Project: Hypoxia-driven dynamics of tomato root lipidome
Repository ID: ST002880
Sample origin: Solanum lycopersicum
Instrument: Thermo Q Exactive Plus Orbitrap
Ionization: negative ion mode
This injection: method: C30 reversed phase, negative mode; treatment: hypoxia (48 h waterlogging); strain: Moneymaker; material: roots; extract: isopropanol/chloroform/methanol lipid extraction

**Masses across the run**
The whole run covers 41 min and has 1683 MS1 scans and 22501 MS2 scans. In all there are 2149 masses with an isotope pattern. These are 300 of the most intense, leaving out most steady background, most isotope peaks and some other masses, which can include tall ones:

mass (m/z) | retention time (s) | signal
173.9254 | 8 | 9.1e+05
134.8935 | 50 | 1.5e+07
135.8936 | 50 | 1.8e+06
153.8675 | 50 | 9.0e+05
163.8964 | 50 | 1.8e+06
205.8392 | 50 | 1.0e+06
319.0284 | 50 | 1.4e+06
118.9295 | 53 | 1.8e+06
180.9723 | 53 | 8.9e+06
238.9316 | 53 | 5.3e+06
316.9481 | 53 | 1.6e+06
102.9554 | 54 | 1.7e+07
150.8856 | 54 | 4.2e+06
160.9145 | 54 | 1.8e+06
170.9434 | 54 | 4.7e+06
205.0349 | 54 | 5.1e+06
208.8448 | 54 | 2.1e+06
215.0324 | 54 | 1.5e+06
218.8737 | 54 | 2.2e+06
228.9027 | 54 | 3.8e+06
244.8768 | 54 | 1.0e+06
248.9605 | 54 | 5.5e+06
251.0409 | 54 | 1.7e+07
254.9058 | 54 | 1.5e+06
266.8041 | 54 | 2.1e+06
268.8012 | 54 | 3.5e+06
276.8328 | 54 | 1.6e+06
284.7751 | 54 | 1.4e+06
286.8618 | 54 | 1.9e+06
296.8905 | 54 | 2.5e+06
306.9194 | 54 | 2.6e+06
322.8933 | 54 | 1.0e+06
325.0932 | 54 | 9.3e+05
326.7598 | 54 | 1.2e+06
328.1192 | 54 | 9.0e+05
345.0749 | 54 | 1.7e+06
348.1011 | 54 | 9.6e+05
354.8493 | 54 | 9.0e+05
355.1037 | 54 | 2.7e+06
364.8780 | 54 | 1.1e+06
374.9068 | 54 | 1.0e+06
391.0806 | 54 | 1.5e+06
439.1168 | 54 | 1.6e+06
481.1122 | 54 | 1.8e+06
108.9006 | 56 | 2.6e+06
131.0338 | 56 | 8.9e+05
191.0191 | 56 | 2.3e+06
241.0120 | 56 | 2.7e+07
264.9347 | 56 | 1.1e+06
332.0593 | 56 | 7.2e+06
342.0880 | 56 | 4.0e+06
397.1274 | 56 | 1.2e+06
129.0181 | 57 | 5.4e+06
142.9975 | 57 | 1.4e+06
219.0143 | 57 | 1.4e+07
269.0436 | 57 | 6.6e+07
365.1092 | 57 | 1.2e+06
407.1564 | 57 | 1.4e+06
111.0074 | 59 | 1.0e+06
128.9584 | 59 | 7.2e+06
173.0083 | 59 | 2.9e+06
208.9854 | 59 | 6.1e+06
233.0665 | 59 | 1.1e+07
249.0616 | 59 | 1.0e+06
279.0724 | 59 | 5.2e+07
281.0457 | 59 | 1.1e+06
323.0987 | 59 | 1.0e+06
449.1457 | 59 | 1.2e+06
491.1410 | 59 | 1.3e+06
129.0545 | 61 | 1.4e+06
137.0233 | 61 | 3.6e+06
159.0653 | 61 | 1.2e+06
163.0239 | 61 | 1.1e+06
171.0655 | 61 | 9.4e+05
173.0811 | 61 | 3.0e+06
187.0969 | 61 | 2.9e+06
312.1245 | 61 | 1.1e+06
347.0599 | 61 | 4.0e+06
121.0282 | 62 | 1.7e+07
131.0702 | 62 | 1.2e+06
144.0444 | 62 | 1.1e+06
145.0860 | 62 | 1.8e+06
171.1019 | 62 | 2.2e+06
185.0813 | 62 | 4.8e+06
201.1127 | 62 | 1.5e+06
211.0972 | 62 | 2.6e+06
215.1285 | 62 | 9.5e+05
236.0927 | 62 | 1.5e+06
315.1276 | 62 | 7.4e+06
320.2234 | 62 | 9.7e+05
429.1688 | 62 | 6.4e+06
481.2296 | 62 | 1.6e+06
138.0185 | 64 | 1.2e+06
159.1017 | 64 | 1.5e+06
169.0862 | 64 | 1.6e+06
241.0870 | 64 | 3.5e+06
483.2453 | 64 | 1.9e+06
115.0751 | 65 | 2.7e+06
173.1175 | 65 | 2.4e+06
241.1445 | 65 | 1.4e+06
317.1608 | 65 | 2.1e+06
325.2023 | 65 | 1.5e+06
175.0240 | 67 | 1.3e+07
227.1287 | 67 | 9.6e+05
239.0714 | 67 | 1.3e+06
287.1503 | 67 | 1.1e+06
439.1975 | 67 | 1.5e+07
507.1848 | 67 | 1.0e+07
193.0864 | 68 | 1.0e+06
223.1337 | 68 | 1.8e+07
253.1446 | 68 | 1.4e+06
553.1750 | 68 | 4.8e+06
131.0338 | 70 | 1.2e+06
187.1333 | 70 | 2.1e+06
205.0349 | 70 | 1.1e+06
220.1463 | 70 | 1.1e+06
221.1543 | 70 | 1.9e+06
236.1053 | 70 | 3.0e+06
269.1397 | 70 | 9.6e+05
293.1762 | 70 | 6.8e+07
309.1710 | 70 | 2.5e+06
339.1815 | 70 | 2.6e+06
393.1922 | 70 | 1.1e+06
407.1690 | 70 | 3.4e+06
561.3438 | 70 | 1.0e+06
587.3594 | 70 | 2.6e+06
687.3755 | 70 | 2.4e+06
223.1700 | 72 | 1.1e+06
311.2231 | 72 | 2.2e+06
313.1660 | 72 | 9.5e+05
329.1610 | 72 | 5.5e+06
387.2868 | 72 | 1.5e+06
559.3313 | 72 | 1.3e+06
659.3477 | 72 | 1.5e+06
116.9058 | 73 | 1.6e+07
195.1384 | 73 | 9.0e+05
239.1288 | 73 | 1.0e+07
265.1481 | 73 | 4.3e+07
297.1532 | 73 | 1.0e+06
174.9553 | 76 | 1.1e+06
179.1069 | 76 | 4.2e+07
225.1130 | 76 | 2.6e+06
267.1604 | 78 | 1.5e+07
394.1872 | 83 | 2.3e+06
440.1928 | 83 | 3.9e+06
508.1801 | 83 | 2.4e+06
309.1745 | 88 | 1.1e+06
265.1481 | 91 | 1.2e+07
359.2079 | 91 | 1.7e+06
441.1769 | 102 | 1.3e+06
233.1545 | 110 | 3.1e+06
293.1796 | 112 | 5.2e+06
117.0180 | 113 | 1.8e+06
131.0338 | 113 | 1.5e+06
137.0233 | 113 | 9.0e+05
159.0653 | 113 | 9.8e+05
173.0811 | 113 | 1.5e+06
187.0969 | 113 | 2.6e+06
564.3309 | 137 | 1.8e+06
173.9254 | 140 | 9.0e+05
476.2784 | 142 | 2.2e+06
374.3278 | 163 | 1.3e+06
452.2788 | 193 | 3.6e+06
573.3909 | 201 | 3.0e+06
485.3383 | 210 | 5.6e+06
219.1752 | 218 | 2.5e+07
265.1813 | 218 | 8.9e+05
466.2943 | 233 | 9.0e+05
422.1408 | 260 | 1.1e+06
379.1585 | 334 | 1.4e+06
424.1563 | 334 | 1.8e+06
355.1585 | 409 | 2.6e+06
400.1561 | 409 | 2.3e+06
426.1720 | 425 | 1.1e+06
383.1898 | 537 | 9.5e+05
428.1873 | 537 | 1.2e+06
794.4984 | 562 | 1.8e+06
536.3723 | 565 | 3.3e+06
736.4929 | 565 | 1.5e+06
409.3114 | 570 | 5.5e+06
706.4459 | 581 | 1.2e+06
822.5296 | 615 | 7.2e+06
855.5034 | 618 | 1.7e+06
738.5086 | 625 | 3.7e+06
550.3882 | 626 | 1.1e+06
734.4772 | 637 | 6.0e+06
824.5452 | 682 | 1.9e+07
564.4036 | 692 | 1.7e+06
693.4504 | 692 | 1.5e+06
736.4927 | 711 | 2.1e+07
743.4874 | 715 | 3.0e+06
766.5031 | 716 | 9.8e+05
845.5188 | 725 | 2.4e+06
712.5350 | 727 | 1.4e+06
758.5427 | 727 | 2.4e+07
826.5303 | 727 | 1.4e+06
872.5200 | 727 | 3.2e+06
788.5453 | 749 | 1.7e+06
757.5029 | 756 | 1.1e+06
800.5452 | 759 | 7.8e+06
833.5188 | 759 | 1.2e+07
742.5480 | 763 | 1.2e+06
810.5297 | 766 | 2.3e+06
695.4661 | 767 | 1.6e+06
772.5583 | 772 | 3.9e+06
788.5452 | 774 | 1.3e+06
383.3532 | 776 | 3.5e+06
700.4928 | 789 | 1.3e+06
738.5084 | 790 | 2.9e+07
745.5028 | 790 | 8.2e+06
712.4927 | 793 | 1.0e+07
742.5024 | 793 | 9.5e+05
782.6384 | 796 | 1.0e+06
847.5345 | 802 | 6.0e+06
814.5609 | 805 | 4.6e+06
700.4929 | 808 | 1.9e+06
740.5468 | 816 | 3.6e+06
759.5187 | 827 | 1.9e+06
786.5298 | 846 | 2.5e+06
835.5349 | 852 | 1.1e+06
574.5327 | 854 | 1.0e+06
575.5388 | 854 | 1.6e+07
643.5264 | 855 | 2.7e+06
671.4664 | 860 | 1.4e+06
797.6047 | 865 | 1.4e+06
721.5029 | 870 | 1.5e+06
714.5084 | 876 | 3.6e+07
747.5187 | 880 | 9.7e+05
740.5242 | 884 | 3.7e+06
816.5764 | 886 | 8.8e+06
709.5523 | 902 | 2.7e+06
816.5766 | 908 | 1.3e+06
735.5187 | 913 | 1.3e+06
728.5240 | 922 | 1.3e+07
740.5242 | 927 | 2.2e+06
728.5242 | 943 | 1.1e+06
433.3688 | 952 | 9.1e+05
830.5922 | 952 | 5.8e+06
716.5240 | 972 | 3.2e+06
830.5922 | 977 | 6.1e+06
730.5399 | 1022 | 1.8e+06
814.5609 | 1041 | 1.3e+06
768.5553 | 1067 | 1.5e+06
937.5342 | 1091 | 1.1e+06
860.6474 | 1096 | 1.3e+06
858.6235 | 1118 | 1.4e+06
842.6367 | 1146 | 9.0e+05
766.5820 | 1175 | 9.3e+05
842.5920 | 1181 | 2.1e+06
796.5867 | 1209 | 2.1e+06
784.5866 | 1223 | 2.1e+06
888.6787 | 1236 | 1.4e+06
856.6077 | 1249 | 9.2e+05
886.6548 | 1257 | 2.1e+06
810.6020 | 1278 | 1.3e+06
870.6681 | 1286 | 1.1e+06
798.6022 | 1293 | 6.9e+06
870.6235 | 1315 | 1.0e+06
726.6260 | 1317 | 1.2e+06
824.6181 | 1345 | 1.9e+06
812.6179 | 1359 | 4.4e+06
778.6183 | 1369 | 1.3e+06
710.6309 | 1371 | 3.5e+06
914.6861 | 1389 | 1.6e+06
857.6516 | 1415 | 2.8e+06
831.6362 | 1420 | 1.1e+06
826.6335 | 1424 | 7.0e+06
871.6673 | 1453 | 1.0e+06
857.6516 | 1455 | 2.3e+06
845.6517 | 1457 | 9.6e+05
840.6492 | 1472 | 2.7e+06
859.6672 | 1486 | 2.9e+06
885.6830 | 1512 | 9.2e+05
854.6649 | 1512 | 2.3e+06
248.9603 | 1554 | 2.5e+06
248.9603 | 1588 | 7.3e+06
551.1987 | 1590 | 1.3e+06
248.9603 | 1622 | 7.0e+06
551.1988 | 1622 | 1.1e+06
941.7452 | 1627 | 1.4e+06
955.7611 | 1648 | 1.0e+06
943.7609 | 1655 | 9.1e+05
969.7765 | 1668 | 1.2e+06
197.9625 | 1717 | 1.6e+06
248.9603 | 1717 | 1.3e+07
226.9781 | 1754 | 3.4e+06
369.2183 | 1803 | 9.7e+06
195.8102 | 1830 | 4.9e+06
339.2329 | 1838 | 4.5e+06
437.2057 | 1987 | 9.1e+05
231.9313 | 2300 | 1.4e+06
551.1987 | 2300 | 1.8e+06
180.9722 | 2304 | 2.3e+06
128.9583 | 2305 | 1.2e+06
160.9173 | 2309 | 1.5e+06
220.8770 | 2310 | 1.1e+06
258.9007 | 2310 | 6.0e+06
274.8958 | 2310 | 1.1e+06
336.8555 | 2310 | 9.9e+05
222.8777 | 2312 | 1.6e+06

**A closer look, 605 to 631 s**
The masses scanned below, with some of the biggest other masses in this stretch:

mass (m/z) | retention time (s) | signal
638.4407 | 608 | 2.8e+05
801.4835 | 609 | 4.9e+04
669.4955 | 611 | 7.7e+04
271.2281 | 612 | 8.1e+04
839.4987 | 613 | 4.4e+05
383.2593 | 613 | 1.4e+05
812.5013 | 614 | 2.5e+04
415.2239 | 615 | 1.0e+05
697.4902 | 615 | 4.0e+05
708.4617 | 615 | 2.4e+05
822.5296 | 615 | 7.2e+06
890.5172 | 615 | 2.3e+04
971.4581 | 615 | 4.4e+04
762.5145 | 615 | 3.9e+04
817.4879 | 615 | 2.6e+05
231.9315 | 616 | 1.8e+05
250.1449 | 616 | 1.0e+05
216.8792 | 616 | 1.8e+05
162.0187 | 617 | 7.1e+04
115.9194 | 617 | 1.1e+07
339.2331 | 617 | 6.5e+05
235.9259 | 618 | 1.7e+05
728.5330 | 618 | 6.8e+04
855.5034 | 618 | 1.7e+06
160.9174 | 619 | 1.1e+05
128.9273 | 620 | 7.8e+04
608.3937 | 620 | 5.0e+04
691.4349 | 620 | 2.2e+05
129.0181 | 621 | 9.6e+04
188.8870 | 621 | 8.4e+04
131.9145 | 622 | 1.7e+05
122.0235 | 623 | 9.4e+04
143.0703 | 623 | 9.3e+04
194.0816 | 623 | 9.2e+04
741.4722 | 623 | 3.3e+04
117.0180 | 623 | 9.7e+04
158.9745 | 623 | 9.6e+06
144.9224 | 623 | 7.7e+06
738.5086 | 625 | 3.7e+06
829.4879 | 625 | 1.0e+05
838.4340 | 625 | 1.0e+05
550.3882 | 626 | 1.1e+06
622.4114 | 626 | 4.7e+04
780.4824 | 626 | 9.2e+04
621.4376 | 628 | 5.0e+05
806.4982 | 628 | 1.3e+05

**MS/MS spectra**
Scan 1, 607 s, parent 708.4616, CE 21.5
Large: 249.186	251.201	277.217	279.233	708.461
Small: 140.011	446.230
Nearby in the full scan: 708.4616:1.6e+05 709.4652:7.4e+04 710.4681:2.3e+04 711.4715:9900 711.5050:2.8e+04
phosphatidylethanolamine; PE 34:5; C39H68NO8P; [M-H]-.
Peaks: 708.461: precursor | 279.233: C18H31O2- | 277.217: C18H29O2- | 251.201: C16H27O2- | 249.186: C16H25O2- | 140.011: C2H7NO4P-

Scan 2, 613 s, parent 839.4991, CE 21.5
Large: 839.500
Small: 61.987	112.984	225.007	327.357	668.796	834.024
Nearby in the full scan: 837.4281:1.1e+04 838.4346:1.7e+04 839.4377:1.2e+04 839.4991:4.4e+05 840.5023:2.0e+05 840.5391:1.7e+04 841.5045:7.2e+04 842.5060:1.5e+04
sulfoquinovosyldiacylglycerol; SQDG 36:5; C45H76O12S; [M-H]-.
Peaks: 839.500: precursor | 225.007: C6H9O7S-

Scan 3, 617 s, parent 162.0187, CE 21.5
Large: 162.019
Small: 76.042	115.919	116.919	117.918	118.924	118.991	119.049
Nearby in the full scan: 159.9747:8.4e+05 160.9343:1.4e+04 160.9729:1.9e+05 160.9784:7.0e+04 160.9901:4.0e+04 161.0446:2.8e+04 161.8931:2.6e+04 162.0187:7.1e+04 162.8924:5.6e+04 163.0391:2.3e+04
Likely inorganic or metal-containing ion. Confidence 0.80.

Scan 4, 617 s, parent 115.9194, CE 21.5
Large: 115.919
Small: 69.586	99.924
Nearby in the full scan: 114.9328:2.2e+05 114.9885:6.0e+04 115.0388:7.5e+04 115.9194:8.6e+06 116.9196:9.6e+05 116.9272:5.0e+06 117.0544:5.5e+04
Likely inorganic or metal-containing ion. A better scan would help confirm this. Confidence 0.78.

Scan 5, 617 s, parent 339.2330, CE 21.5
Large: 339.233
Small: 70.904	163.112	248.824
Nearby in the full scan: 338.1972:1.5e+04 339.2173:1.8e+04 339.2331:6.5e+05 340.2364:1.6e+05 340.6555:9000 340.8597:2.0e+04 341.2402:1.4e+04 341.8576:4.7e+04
Best ion formula, uncertain: C23H31O2-.

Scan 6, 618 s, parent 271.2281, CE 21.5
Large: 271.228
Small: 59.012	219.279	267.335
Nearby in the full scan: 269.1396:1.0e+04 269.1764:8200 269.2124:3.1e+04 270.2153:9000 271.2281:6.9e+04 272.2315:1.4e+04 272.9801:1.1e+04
Best ion formula, uncertain: C16H31O3-.

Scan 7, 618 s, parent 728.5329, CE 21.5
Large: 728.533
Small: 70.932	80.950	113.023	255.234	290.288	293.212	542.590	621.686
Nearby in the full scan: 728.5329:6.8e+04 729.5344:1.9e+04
Best ion formula, uncertain: C40H74NO10-. A better scan would help confirm this.

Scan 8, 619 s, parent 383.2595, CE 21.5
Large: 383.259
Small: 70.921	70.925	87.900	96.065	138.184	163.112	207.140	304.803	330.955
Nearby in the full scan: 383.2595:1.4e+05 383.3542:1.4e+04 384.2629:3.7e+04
Ion formula C25H35O3-; adduct and structure open. A better scan would help confirm this.

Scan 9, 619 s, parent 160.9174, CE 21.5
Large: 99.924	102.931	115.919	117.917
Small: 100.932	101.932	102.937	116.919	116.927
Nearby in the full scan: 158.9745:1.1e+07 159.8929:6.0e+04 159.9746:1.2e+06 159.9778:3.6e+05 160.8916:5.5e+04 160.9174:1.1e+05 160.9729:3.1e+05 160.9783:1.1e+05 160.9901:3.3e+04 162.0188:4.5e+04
Likely inorganic or metal-containing ion. Confidence 0.80. The spectrum may be mixed.

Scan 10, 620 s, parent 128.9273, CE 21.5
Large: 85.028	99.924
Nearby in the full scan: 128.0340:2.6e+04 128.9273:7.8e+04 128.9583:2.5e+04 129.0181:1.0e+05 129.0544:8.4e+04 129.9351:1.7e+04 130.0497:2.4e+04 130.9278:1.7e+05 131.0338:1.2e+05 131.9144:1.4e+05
Likely inorganic or metal-containing ion. A better scan would help confirm this. Confidence 0.78. The spectrum may be mixed.

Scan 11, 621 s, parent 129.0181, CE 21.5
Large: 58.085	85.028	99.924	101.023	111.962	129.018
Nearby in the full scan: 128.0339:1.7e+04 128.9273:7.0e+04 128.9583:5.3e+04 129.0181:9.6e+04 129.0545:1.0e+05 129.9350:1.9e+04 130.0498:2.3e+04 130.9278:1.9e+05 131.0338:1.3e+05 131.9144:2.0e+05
Likely inorganic or metal-containing ion. A better scan would help confirm this. Confidence 0.78. The spectrum may be mixed.

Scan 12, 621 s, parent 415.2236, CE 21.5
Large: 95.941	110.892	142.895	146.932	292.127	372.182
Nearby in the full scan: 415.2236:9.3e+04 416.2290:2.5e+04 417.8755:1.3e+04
Best ion formula, uncertain: C23H31N2O5-. This ion alone may not settle the call. Much of the strong signal is not assigned to this ion.

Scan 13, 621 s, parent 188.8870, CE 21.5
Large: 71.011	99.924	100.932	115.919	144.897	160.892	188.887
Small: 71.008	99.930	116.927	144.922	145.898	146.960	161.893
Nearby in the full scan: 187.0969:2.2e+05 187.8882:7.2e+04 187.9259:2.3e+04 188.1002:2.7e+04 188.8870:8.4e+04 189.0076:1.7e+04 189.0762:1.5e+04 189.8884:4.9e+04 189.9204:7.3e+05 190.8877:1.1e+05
Likely inorganic or metal-containing ion. Confidence 0.80.

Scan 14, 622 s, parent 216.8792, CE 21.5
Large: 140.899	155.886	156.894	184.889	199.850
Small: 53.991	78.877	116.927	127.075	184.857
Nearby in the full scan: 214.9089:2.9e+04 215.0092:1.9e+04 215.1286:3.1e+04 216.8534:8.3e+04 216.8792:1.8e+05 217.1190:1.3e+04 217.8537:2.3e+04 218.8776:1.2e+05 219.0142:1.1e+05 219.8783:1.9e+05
Likely inorganic or metal-containing ion. Confidence 0.80.

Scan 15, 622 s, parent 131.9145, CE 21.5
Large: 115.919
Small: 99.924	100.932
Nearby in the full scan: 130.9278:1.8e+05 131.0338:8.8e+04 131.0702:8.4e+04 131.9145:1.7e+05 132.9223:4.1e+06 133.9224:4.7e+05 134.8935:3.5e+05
Likely inorganic or metal-containing ion. A better scan would help confirm this. Confidence 0.78.

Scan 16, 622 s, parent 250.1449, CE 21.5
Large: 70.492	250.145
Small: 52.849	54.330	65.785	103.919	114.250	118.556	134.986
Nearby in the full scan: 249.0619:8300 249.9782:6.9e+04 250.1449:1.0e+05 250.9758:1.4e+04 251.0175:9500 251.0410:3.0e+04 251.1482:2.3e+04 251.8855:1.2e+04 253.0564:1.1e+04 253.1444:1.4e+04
Likely inorganic or metal-containing ion. A better scan would help confirm this. Confidence 0.78.

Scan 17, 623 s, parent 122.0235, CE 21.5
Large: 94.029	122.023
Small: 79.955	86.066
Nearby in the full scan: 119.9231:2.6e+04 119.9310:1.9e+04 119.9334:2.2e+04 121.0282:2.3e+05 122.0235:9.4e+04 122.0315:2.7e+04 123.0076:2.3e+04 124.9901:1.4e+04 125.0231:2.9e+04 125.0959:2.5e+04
Likely inorganic or metal-containing ion. A better scan would help confirm this. Confidence 0.78.

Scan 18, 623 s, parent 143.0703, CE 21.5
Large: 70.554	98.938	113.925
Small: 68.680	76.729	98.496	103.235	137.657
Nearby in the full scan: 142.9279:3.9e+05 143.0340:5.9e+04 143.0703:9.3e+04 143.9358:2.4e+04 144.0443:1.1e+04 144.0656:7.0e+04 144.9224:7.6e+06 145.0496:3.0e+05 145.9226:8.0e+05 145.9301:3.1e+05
Likely inorganic or metal-containing ion. Confidence 0.80. The spectrum may be mixed.

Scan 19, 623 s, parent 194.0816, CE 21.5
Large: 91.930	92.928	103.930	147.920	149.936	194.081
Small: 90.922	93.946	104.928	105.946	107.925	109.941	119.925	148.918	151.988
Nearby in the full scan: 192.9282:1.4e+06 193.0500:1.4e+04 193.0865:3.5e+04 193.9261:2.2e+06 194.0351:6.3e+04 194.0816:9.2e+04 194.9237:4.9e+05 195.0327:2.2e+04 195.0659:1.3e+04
Likely inorganic or metal-containing ion. Confidence 0.80. The spectrum may be mixed.

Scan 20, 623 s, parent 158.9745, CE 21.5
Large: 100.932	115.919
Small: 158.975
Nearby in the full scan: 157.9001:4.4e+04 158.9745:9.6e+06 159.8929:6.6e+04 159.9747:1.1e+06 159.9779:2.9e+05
Likely inorganic or metal-containing ion. Confidence 0.80.

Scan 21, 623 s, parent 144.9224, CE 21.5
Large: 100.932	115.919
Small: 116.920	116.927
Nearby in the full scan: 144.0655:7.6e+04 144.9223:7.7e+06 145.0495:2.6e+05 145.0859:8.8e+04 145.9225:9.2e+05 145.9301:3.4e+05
Likely inorganic or metal-containing ion. Confidence 0.80.

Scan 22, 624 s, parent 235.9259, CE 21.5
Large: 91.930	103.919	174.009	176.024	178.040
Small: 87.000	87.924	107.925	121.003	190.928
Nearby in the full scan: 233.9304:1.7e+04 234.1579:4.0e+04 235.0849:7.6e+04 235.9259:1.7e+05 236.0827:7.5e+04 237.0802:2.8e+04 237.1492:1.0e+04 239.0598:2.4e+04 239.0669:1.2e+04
Likely inorganic or metal-containing ion. A better scan would help confirm this. Confidence 0.78.

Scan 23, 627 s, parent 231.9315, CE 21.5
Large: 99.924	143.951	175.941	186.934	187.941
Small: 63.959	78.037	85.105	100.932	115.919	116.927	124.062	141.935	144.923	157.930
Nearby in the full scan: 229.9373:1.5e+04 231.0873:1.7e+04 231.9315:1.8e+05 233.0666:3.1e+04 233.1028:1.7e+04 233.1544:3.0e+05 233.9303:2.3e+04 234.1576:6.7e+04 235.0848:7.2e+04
Likely inorganic or metal-containing ion. Confidence 0.80.

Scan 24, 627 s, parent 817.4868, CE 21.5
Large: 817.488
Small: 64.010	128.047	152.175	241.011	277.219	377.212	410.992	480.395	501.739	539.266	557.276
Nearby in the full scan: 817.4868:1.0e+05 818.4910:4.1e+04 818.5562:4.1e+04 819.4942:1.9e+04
Probably PI 33:3, C42H75O13P, as [M-H]-.

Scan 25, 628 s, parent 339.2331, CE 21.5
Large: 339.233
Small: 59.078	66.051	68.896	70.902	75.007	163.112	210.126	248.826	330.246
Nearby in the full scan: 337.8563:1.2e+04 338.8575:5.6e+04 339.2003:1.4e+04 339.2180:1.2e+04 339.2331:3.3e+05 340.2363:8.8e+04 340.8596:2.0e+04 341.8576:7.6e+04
Ion formula C23H31O2-; adduct and structure open.

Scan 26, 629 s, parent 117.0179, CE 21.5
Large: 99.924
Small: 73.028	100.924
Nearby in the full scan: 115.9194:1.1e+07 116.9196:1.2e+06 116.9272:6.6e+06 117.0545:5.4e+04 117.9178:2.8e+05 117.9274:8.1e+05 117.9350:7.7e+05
Likely inorganic or metal-containing ion. Confidence 0.80. The spectrum may be mixed.

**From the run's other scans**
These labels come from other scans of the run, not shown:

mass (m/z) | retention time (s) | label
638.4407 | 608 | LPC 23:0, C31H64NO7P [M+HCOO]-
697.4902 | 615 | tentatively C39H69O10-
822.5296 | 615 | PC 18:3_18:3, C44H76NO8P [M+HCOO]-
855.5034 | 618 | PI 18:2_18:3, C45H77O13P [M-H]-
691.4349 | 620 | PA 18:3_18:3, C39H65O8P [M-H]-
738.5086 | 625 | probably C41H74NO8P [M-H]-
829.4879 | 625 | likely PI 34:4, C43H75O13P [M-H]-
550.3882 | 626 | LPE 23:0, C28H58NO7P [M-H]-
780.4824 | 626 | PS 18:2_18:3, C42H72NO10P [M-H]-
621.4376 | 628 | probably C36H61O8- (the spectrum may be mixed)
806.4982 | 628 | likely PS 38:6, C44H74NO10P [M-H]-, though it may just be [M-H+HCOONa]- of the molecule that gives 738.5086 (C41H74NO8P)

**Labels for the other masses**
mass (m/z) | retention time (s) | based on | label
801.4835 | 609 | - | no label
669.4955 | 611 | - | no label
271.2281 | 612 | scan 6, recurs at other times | tentatively C16H31O3- (perhaps background, or a peak's tail)
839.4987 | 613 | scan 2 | SQDG 36:5, C45H76O12S [M-H]-
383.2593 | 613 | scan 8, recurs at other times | probably C25H35O3- (perhaps background, or a peak's tail)
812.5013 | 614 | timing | probably [M+Cl]- of the molecule that gives 822.5296 (PC 18:3_18:3)
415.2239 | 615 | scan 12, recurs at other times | tentatively C23H31N2O5- (the spectrum may be mixed) (perhaps background, or a peak's tail)
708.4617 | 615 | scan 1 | PE 34:5, C39H68NO8P [M-H]-
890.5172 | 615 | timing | probably [M+HCOO+HCOONa]- of the molecule that gives 822.5296 (PC 18:3_18:3)
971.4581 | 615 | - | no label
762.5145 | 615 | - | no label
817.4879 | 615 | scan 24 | likely PI 33:3, C42H75O13P [M-H]-
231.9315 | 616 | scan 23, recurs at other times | probably an inorganic or metal-containing ion (perhaps background, or a peak's tail)
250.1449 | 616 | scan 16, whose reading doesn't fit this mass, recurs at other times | no label (perhaps background, or a peak's tail)
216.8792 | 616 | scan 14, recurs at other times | probably an inorganic or metal-containing ion (perhaps background, or a peak's tail)
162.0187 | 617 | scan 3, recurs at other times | probably an inorganic or metal-containing ion (perhaps background, or a peak's tail)
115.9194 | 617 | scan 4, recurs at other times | probably an inorganic or metal-containing ion (perhaps background, or a peak's tail)
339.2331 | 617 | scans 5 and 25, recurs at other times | tentatively C23H31O2- (perhaps background, or a peak's tail)
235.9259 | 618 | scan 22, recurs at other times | probably an inorganic or metal-containing ion (perhaps background, or a peak's tail)
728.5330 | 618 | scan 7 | tentatively C40H74NO10-
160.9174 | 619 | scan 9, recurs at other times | probably an inorganic or metal-containing ion (perhaps background, or a peak's tail)
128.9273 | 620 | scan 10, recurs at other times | probably an inorganic or metal-containing ion (perhaps background, or a peak's tail)
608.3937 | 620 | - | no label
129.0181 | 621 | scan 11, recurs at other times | probably an inorganic or metal-containing ion (perhaps background, or a peak's tail)
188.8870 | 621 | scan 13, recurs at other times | probably an inorganic or metal-containing ion (perhaps background, or a peak's tail)
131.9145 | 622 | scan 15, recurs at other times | probably an inorganic or metal-containing ion (perhaps background, or a peak's tail)
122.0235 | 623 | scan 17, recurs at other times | probably an inorganic or metal-containing ion (perhaps background, or a peak's tail)
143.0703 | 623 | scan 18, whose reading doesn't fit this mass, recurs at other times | no label (perhaps background, or a peak's tail)
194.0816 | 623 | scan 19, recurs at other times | probably an inorganic or metal-containing ion (perhaps background, or a peak's tail)
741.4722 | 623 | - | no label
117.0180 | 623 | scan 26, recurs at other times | probably an inorganic or metal-containing ion (perhaps background, or a peak's tail)
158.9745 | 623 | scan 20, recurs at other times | probably an inorganic or metal-containing ion (perhaps background, or a peak's tail)
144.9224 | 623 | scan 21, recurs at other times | probably an inorganic or metal-containing ion (perhaps background, or a peak's tail)
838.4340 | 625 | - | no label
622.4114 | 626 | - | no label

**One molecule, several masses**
- At 615 s, 3 masses probably come from one molecule, PC 18:3_18:3 (C44H76NO8P): 822.5296 [M+HCOO]-, 812.5013 [M+Cl]- and 890.5172 [M+HCOO+HCOONa]-.